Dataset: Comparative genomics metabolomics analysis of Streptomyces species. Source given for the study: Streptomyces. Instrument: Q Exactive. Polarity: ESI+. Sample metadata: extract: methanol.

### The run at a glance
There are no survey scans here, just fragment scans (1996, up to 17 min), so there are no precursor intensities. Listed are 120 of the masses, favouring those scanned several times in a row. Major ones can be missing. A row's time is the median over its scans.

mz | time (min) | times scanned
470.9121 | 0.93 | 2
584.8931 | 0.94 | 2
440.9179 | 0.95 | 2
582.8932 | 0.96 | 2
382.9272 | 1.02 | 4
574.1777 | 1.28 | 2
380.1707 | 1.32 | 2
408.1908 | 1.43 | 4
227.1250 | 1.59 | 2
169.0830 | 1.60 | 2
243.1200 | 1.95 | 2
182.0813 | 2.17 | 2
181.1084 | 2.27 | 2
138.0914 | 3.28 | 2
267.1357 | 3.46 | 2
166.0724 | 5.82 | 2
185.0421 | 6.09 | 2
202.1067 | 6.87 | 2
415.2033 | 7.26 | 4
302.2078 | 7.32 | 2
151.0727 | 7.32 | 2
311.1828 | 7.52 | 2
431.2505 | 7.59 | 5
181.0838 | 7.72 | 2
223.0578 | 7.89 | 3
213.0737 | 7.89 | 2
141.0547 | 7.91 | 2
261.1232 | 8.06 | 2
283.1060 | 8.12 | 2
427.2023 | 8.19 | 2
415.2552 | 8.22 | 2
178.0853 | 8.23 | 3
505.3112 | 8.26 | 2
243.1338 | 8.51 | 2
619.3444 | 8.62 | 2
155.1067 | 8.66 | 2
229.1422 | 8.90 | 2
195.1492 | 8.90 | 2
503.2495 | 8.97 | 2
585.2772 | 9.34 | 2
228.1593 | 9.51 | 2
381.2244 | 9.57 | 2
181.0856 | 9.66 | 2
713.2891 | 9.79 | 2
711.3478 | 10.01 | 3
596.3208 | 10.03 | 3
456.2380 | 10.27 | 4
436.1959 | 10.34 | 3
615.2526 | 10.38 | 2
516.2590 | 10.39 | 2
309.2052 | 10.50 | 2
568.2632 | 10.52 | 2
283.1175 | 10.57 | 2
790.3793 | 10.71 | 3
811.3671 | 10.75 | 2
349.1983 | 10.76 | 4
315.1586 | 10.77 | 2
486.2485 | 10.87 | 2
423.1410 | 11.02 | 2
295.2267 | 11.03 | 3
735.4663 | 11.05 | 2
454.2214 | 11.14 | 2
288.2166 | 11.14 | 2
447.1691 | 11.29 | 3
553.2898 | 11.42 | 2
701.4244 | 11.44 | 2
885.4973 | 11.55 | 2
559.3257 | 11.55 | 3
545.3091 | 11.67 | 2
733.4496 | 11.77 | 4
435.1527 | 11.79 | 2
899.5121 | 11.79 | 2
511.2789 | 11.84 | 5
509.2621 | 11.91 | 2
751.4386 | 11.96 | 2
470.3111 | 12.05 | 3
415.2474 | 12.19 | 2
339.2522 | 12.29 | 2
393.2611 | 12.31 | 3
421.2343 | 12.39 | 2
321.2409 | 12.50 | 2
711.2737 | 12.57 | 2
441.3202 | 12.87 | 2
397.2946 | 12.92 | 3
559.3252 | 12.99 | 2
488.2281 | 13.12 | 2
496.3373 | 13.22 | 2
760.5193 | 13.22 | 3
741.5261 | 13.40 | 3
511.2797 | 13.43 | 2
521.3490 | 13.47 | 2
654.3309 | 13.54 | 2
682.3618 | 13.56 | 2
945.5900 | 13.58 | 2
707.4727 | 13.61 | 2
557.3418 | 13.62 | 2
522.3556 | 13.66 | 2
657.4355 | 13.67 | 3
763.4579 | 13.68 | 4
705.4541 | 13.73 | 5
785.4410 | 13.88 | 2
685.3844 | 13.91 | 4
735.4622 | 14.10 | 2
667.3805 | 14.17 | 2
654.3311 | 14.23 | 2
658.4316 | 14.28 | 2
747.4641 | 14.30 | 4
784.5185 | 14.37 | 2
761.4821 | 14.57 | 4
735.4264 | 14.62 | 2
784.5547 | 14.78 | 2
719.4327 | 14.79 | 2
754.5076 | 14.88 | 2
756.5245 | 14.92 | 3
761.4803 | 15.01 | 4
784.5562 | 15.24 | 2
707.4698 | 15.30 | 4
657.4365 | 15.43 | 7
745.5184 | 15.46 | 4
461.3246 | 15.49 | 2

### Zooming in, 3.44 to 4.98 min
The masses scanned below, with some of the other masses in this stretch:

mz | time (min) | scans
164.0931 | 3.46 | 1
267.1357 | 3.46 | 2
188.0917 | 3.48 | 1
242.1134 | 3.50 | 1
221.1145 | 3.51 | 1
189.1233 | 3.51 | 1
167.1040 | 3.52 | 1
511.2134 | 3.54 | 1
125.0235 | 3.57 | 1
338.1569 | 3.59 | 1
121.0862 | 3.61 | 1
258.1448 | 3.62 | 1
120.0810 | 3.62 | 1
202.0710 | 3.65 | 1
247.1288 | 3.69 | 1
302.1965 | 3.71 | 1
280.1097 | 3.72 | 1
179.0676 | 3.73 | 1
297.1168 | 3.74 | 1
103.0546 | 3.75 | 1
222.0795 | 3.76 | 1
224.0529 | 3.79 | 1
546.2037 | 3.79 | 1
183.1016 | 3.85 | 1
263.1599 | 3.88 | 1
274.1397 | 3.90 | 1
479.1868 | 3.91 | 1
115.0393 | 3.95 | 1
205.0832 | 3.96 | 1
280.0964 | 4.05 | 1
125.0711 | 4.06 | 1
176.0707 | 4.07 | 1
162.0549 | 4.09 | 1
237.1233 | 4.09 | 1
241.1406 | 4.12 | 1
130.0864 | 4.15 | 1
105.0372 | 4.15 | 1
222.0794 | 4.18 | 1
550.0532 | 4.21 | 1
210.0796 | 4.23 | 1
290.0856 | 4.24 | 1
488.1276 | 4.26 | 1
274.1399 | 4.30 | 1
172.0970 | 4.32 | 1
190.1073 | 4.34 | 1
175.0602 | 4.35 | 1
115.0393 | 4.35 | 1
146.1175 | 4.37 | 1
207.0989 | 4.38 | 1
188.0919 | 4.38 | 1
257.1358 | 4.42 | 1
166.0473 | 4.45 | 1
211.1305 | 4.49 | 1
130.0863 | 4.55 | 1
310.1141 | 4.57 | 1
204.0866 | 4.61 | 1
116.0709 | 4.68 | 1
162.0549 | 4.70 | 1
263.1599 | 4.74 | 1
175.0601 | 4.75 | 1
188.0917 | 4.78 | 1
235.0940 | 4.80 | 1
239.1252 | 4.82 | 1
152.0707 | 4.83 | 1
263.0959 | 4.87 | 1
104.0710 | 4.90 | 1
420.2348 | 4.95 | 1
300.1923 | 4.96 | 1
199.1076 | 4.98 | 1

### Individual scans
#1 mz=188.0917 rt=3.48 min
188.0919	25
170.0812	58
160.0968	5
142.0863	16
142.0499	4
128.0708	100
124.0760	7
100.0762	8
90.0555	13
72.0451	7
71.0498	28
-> Ion C8H14NO4+, likely [M+H]+ of C8H13NO4; structure open. (p = 0.74).
Peaks: m/z 71.0498 C4H7O+ | m/z 72.0451 C3H6NO+ | m/z 90.0555 C3H8NO2+ loss of C5H6O2 | m/z 100.0762 C5H10NO+ loss of C3H4O3 | m/z 124.0760 C7H10NO+ loss of CH2O2 + H2O | m/z 128.0708 C6H10NO2+ loss of C2H4O2 | m/z 142.0499 C6H8NO3+ loss of C2H6O | m/z 142.0863 C7H12NO2+ loss of CH2O2 | m/z 160.0968 C7H14NO3+ loss of CO | m/z 170.0812 C8H12NO3+ loss of H2O | m/z 188.0919 C8H14NO4+ precursor

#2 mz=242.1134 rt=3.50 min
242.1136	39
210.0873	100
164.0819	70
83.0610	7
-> Ion C10H16N3O4+, likely [M+H]+ of C10H15N3O4; structure open. (p = 0.99).
Peaks: m/z 83.0610 C4H7N2+ | m/z 164.0819 C8H10N3O+ loss of C2H6O3 | m/z 210.0873 C9H12N3O3+ loss of CH4O | m/z 242.1136 C10H16N3O4+ precursor

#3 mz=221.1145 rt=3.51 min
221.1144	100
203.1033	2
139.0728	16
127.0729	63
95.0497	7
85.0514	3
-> Ion C9H13N6O+, likely [M+H]+ of C9H12N6O; structure open. (p = 0.97) Likely class: Triazines.

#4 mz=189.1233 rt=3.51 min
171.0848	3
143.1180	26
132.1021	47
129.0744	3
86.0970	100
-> Ion C8H17N2O3+, likely [M+H]+ of C8H16N2O3; structure open. (p = 0.98).
Possible structures for C8H16N2O3 [M+H]+ (probability): Gly-Ile, CCC(C)C(NC(=O)CN)C(=O)O 16% | Gly-Leu, CC(C)CC(NC(=O)CN)C(=O)O 12% | something else 72%
Peaks: m/z 86.0970 C5H12N+ | m/z 132.1021 C6H14NO2+ loss of C2H3NO | m/z 143.1180 C7H15N2O+ loss of CH2O2

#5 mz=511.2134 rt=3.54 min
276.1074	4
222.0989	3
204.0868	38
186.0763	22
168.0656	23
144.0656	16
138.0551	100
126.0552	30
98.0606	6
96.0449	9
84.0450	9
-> The ion is C20H35N2O13+. (p = 1.00).
Peaks: m/z 84.0450 C4H6NO+ | m/z 96.0449 C5H6NO+ | m/z 98.0606 C5H8NO+ | m/z 126.0552 C6H8NO2+ | m/z 138.0551 C7H8NO2+ | m/z 144.0656 C6H10NO3+ | m/z 168.0656 C8H10NO3+ | m/z 186.0763 C8H12NO4+ | m/z 204.0868 C8H14NO5+

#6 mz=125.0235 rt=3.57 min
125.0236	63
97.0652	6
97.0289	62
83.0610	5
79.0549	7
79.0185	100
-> Tentative composition C6H5O3+. (p = 0.79).
Peaks: m/z 79.0185 C5H3O+ loss of CH2O2 | m/z 97.0289 C5H5O2+ loss of CO | m/z 125.0236 C6H5O3+ precursor

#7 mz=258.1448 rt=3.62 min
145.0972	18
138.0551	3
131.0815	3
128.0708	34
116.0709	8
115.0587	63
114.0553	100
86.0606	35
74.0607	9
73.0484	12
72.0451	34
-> Ion C11H20N3O4+, likely [M+H]+ of C11H19N3O4; structure open. (p = 0.83).
Peaks: m/z 72.0451 C3H6NO+ | m/z 74.0607 C3H8NO+ | m/z 86.0606 C4H8NO+ | m/z 114.0553 C5H8NO2+ | m/z 116.0709 C5H10NO2+ | m/z 128.0708 C6H10NO2+ | m/z 145.0972 C6H13N2O2+

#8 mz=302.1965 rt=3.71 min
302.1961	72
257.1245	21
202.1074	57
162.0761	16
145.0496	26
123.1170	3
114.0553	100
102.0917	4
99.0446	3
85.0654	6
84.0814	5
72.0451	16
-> [M+H]+ of C15H27NO5; a weak lead is CC1(C)CC(O)CC(C)(C)N1CCOC(=O)CCC(=O)O or something close to it. (p = 0.50).
Possible structures for C15H27NO5 [M+H]+ (probability): CC1(C)CC(O)CC(C)(C)N1CCOC(=O)CCC(=O)O 35% | something else 65%
Peaks: m/z 72.0451 C3H6NO+ | m/z 84.0814 C5H10N+ | m/z 85.0654 C5H9O+ | m/z 114.0553 C5H8NO2+ | m/z 145.0496 C6H9O4+ | m/z 162.0761 C6H12NO4+ | m/z 202.1074 C9H16NO4+ | m/z 302.1961 C15H28NO5+ precursor

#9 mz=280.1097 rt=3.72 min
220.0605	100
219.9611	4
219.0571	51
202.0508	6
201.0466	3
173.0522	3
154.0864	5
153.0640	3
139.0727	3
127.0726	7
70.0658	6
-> Fragments with one fitting formula: 154.0864 C8H12NO2+, 70.0658 C4H8N+.

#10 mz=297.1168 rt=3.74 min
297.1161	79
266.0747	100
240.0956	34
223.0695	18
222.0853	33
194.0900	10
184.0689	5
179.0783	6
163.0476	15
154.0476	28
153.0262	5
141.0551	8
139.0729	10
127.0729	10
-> Tentative composition C10H18N4NaO5+. (p = 0.65).
Possible structures for C10H18N4O5 [M+Na]+ (probability): CNC(=O)NCC(NC(=O)CCNC(C)=O)C(=O)O (in silico) 13% | something else 87%
Peaks: m/z 127.0729 C5H12NaO2+ | m/z 139.0729 C6H12NaO2+ | m/z 141.0551 C7H9O3+ | m/z 154.0476 C5H9NNaO3+ | m/z 163.0476 C6H8N2NaO2+ | m/z 179.0783 C4H11N4O4+ | m/z 184.0689 C5H11N3NaO3+ | m/z 194.0900 C7H13N3NaO2+ | m/z 222.0853 C8H13N3NaO3+ loss of C2H5NO2 | m/z 223.0695 C8H12N2NaO4+ loss of C2H6N2O | m/z 240.0956 C8H15N3NaO4+ loss of C2H3NO | m/z 266.0747 C9H13N3NaO5+ loss of CH5N | m/z 297.1161 C10H18N4NaO5+ precursor

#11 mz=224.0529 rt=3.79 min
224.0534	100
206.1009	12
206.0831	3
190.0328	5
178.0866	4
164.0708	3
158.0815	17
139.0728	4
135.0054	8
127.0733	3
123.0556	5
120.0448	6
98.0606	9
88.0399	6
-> The ion is C8H11NNaO5+. Another ion of the same compound would help confirm this.

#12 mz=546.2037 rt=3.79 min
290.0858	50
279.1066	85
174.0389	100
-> Tentative formulas, best first: C28H31F3N3O3S+, score 0.53. Top candidate: [M+H]+ of C28H30F3N3O3S.

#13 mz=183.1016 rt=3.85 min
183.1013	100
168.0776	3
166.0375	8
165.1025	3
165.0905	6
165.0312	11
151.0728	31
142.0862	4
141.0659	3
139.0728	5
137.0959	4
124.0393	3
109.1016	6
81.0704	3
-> Ion C10H15O3+, likely [M+H]+ of C10H14O3; structure open.

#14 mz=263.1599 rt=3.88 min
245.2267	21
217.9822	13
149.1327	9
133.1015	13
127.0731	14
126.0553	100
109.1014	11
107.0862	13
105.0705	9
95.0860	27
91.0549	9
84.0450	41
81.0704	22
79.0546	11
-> Tentative composition C11H23N2O5+. The call may need more than this one scan. (p = 0.75).
Peaks: m/z 79.0546 C6H7+ | m/z 81.0704 C6H9+ | m/z 84.0450 C4H6NO+ | m/z 91.0549 C7H7+ | m/z 95.0860 C7H11+ | m/z 105.0705 C8H9+ | m/z 107.0862 C8H11+ | m/z 109.1014 C8H13+ | m/z 126.0553 C6H8NO2+ | m/z 133.1015 C10H13+

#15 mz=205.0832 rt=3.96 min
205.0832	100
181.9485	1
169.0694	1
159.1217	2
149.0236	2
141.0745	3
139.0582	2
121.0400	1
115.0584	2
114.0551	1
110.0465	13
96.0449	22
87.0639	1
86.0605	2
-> Tentative composition C10H14NaO3+. Another ion of the same compound would help confirm this.

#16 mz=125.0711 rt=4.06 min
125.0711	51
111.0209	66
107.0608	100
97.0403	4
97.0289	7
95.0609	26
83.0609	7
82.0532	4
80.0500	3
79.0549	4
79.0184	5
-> Ion C6H9N2O+, likely [M+H]+ of C6H8N2O; structure open. (p = 0.85).
Possible structures for C6H8N2O [M+H]+ (probability): 2-pyrazin-2-ylethanol, OCCc1cnccn1 49% | 3-(1H-imidazol-5-yl)prop-2-en-1-ol, OCC=Cc1cnc[nH]1 8% | something else 43%
Peaks: m/z 79.0184 C5H3O+ loss of CH6N2 | m/z 83.0609 C4H7N2+ loss of C2H2O | m/z 95.0609 C5H7N2+ loss of CH2O | m/z 97.0403 C4H5N2O+ loss of C2H4 | m/z 107.0608 C6H7N2+ loss of H2O | m/z 125.0711 C6H9N2O+ precursor

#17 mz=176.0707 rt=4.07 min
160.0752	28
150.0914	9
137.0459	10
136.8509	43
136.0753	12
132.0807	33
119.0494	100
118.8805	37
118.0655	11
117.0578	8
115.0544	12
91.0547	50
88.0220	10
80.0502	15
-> Ion C10H10NO2+, likely [M+H]+ of C10H9NO2; structure open. (p = 0.81).
Peaks: m/z 80.0502 C5H6N+ loss of C5H4O2 | m/z 91.0547 C7H7+ loss of C3H3NO2 | m/z 115.0544 C9H7+ loss of CH3NO2 | m/z 118.0655 C8H8N+ loss of C2H2O2 | m/z 119.0494 C8H7O+ loss of C2H3NO | m/z 132.0807 C9H10N+ loss of CO2

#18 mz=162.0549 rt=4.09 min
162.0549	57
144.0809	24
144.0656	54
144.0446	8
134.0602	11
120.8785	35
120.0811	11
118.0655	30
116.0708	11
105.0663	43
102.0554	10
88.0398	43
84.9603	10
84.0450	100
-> The ion is C9H8NO2+.

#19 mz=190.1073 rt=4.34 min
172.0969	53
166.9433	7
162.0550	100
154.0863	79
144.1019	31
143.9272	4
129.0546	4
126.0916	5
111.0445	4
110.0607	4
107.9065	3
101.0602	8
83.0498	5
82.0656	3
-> The ion is C8H16NO4+. (p = 1.00).
Peaks: m/z 83.0498 C5H7O+ | m/z 101.0602 C5H9O2+ loss of C3H7NO2 | m/z 111.0445 C6H7O2+ | m/z 126.0916 C7H12NO+ loss of CH2O2 + H2O | m/z 129.0546 C6H9O3+ loss of C2H7NO | m/z 144.1019 C7H14NO2+ loss of CH2O2 | m/z 154.0863 C8H12NO2+ loss of 2 H2O | m/z 172.0969 C8H14NO3+ loss of H2O

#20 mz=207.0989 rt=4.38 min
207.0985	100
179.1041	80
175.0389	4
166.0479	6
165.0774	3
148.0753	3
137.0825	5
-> Tentative composition C8H11N6O+. (p = 0.58).
Possible structures for C8H12N6O2 [M+H-H2O]+ (probability): Nc1nc(N)nc(N2CCCC2C(=O)O)n1 (in silico) 12% | something else 88%
Peaks: m/z 137.0825 C6H9N4+ loss of C2H2N2O | m/z 179.1041 C7H11N6+ loss of CO | m/z 207.0985 C8H11N6O+ precursor

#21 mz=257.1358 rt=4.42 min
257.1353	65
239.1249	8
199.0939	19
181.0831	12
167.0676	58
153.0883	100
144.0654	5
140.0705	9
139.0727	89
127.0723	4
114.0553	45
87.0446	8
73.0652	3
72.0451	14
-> Fragments with one fitting formula: 87.0446 C4H7O2+.

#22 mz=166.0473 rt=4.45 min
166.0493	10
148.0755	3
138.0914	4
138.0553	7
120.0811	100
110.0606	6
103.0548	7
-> Tentative composition C8H8NO3+. Some main peaks are unassigned, so the spectrum may be mixed.

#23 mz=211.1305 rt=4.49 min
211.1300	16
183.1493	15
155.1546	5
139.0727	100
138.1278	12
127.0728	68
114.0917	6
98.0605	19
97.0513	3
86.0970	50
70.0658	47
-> Fragments with one fitting formula: 138.1278 C9H16N+, 86.0970 C5H12N+.

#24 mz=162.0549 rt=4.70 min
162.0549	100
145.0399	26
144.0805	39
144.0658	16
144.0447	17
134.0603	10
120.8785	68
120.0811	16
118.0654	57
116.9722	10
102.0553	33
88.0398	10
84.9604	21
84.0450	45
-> The ion is C9H8NO2+.

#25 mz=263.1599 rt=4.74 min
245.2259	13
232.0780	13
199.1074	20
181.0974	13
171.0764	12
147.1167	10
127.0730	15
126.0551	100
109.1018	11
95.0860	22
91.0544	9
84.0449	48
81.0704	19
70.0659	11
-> Tentative composition C11H23N2O5+. Another ion of the same compound would help confirm this. (p = 0.66).
Peaks: m/z 70.0659 C4H8N+ | m/z 81.0704 C6H9+ | m/z 84.0449 C4H6NO+ | m/z 91.0544 C7H7+ | m/z 95.0860 C7H11+ | m/z 109.1018 C8H13+ | m/z 126.0551 C6H8NO2+ | m/z 181.0974 C9H13N2O2+ | m/z 199.1074 C9H15N2O3+

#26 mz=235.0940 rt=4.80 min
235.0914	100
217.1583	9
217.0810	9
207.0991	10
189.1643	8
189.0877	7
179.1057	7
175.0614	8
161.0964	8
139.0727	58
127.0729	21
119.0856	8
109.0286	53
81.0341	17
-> Mass differences fit CO to 207.0991. Fragments with one fitting formula: 119.0856 C9H11+, 109.0286 C6H5O2+, 81.0341 C5H5O+. Tentative formulas, best first: C11H16NaO4+, score 0.19.

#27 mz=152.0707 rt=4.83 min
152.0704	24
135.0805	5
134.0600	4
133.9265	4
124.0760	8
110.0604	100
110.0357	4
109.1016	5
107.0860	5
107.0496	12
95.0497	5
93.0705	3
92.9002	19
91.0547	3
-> Ion C8H10NO2+, likely [M+H]+ of C8H9NO2; structure open. (p = 0.81).
Possible structures for C8H9NO2 [M+H]+ (probability): Acetaminophen, CC(=O)Nc1ccc(O)cc1 49% | something else 51%
Peaks: m/z 95.0497 C6H7O+ loss of C2H3NO | m/z 107.0496 C7H7O+ loss of CH3NO | m/z 110.0604 C6H8NO+ loss of C2H2O | m/z 124.0760 C7H10NO+ loss of CO | m/z 134.0600 C8H8NO+ loss of H2O | m/z 152.0704 C8H10NO2+ precursor

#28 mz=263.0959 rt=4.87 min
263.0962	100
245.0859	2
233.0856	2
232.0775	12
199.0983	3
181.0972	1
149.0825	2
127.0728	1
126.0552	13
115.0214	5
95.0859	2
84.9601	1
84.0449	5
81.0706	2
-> The ion is C12H15N4OS+. (p = 1.00).
Peaks: m/z 81.0706 C6H9+ | m/z 84.0449 C4H6NO+ | m/z 95.0859 C7H11+ | m/z 115.0214 C5H7OS+ | m/z 149.0825 C7H9N4+ | m/z 199.0983 C11H11N4+ loss of CH4OS | m/z 232.0775 C11H12N4S+• | m/z 233.0856 C11H13N4S+ loss of CH2O | m/z 245.0859 C12H13N4S+ loss of H2O | m/z 263.0962 C12H15N4OS+ precursor

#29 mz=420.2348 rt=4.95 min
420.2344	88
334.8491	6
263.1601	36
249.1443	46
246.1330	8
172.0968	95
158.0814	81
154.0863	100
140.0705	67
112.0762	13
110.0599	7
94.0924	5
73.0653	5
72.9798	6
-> Fragments with one fitting formula: 172.0968 C8H14NO3+, 158.0814 C7H12NO3+, 154.0863 C8H12NO2+, 140.0705 C7H10NO2+, 112.0762 C6H10NO+, 110.0599 C6H8NO+, 73.0653 C4H9O+.

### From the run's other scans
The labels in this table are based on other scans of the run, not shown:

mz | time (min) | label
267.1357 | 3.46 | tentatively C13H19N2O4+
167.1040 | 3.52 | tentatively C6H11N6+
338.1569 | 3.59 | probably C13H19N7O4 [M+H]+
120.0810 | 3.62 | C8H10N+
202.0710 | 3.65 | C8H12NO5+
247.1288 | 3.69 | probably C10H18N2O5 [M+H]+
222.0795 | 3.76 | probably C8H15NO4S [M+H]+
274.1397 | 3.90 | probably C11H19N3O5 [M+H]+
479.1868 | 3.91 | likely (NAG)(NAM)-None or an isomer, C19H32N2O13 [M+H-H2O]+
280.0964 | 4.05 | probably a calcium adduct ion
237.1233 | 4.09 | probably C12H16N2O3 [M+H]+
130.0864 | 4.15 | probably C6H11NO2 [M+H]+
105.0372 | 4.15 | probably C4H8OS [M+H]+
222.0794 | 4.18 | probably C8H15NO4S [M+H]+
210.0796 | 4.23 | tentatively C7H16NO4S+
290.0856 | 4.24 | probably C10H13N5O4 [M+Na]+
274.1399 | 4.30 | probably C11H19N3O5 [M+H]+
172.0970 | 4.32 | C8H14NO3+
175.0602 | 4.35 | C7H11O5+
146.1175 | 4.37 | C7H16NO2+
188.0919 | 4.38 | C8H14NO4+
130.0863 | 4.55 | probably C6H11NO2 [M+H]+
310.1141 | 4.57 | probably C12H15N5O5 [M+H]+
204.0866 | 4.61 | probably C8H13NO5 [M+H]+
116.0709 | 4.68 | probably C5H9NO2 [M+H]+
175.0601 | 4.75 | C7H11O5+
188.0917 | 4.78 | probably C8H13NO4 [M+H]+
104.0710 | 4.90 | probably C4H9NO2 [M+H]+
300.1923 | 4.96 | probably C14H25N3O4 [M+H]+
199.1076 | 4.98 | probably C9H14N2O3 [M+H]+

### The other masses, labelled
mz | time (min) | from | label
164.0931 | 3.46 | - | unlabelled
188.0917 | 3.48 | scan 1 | probably C8H13NO4 [M+H]+
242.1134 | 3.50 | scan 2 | probably C10H15N3O4 [M+H]+
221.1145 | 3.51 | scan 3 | probably C9H12N6O [M+H]+
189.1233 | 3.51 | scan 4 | probably C8H16N2O3 [M+H]+
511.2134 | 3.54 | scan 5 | C20H35N2O13+
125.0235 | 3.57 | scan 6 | tentatively C6H5O3+
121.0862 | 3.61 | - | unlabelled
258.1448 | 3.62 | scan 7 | probably C11H19N3O4 [M+H]+
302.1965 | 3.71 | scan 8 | tentatively CC1(C)CC(O)CC(C)(C)N1CCOC(=O)CCC(=O)O or an isomer, C15H27NO5 [M+H]+, usually a lab contaminant
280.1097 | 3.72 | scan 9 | unlabelled
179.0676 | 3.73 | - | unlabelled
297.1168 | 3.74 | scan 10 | tentatively C10H18N4NaO5+
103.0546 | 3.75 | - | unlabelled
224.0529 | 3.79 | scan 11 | probably C8H11NNaO5+
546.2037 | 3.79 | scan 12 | unlabelled
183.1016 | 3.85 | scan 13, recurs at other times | probably C10H14O3 [M+H]+ (perhaps background, or a peak's tail)
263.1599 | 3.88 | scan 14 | tentatively C11H23N2O5+
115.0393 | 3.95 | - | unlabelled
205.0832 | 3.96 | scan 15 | tentatively C10H14NaO3+
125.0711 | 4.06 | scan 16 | probably C6H8N2O [M+H]+
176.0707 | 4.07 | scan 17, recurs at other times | probably C10H9NO2 [M+H]+ (perhaps background, or a peak's tail)
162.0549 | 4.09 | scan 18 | probably C9H8NO2+
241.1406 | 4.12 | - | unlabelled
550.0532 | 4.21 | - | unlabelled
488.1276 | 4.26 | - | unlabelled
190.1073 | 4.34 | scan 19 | C8H16NO4+
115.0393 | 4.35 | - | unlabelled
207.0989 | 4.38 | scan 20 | tentatively C8H11N6O+
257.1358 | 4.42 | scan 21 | unlabelled
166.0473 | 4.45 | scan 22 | tentatively C8H8NO3+ (the spectrum may be mixed)
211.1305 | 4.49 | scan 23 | unlabelled
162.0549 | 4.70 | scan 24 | probably C9H8NO2+
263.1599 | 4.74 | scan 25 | tentatively C11H23N2O5+
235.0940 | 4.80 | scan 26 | unlabelled
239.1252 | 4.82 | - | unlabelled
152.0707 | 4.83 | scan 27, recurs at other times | probably C8H9NO2 [M+H]+ (perhaps background, or a peak's tail)
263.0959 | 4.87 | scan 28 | C12H15N4OS+
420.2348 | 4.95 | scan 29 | unlabelled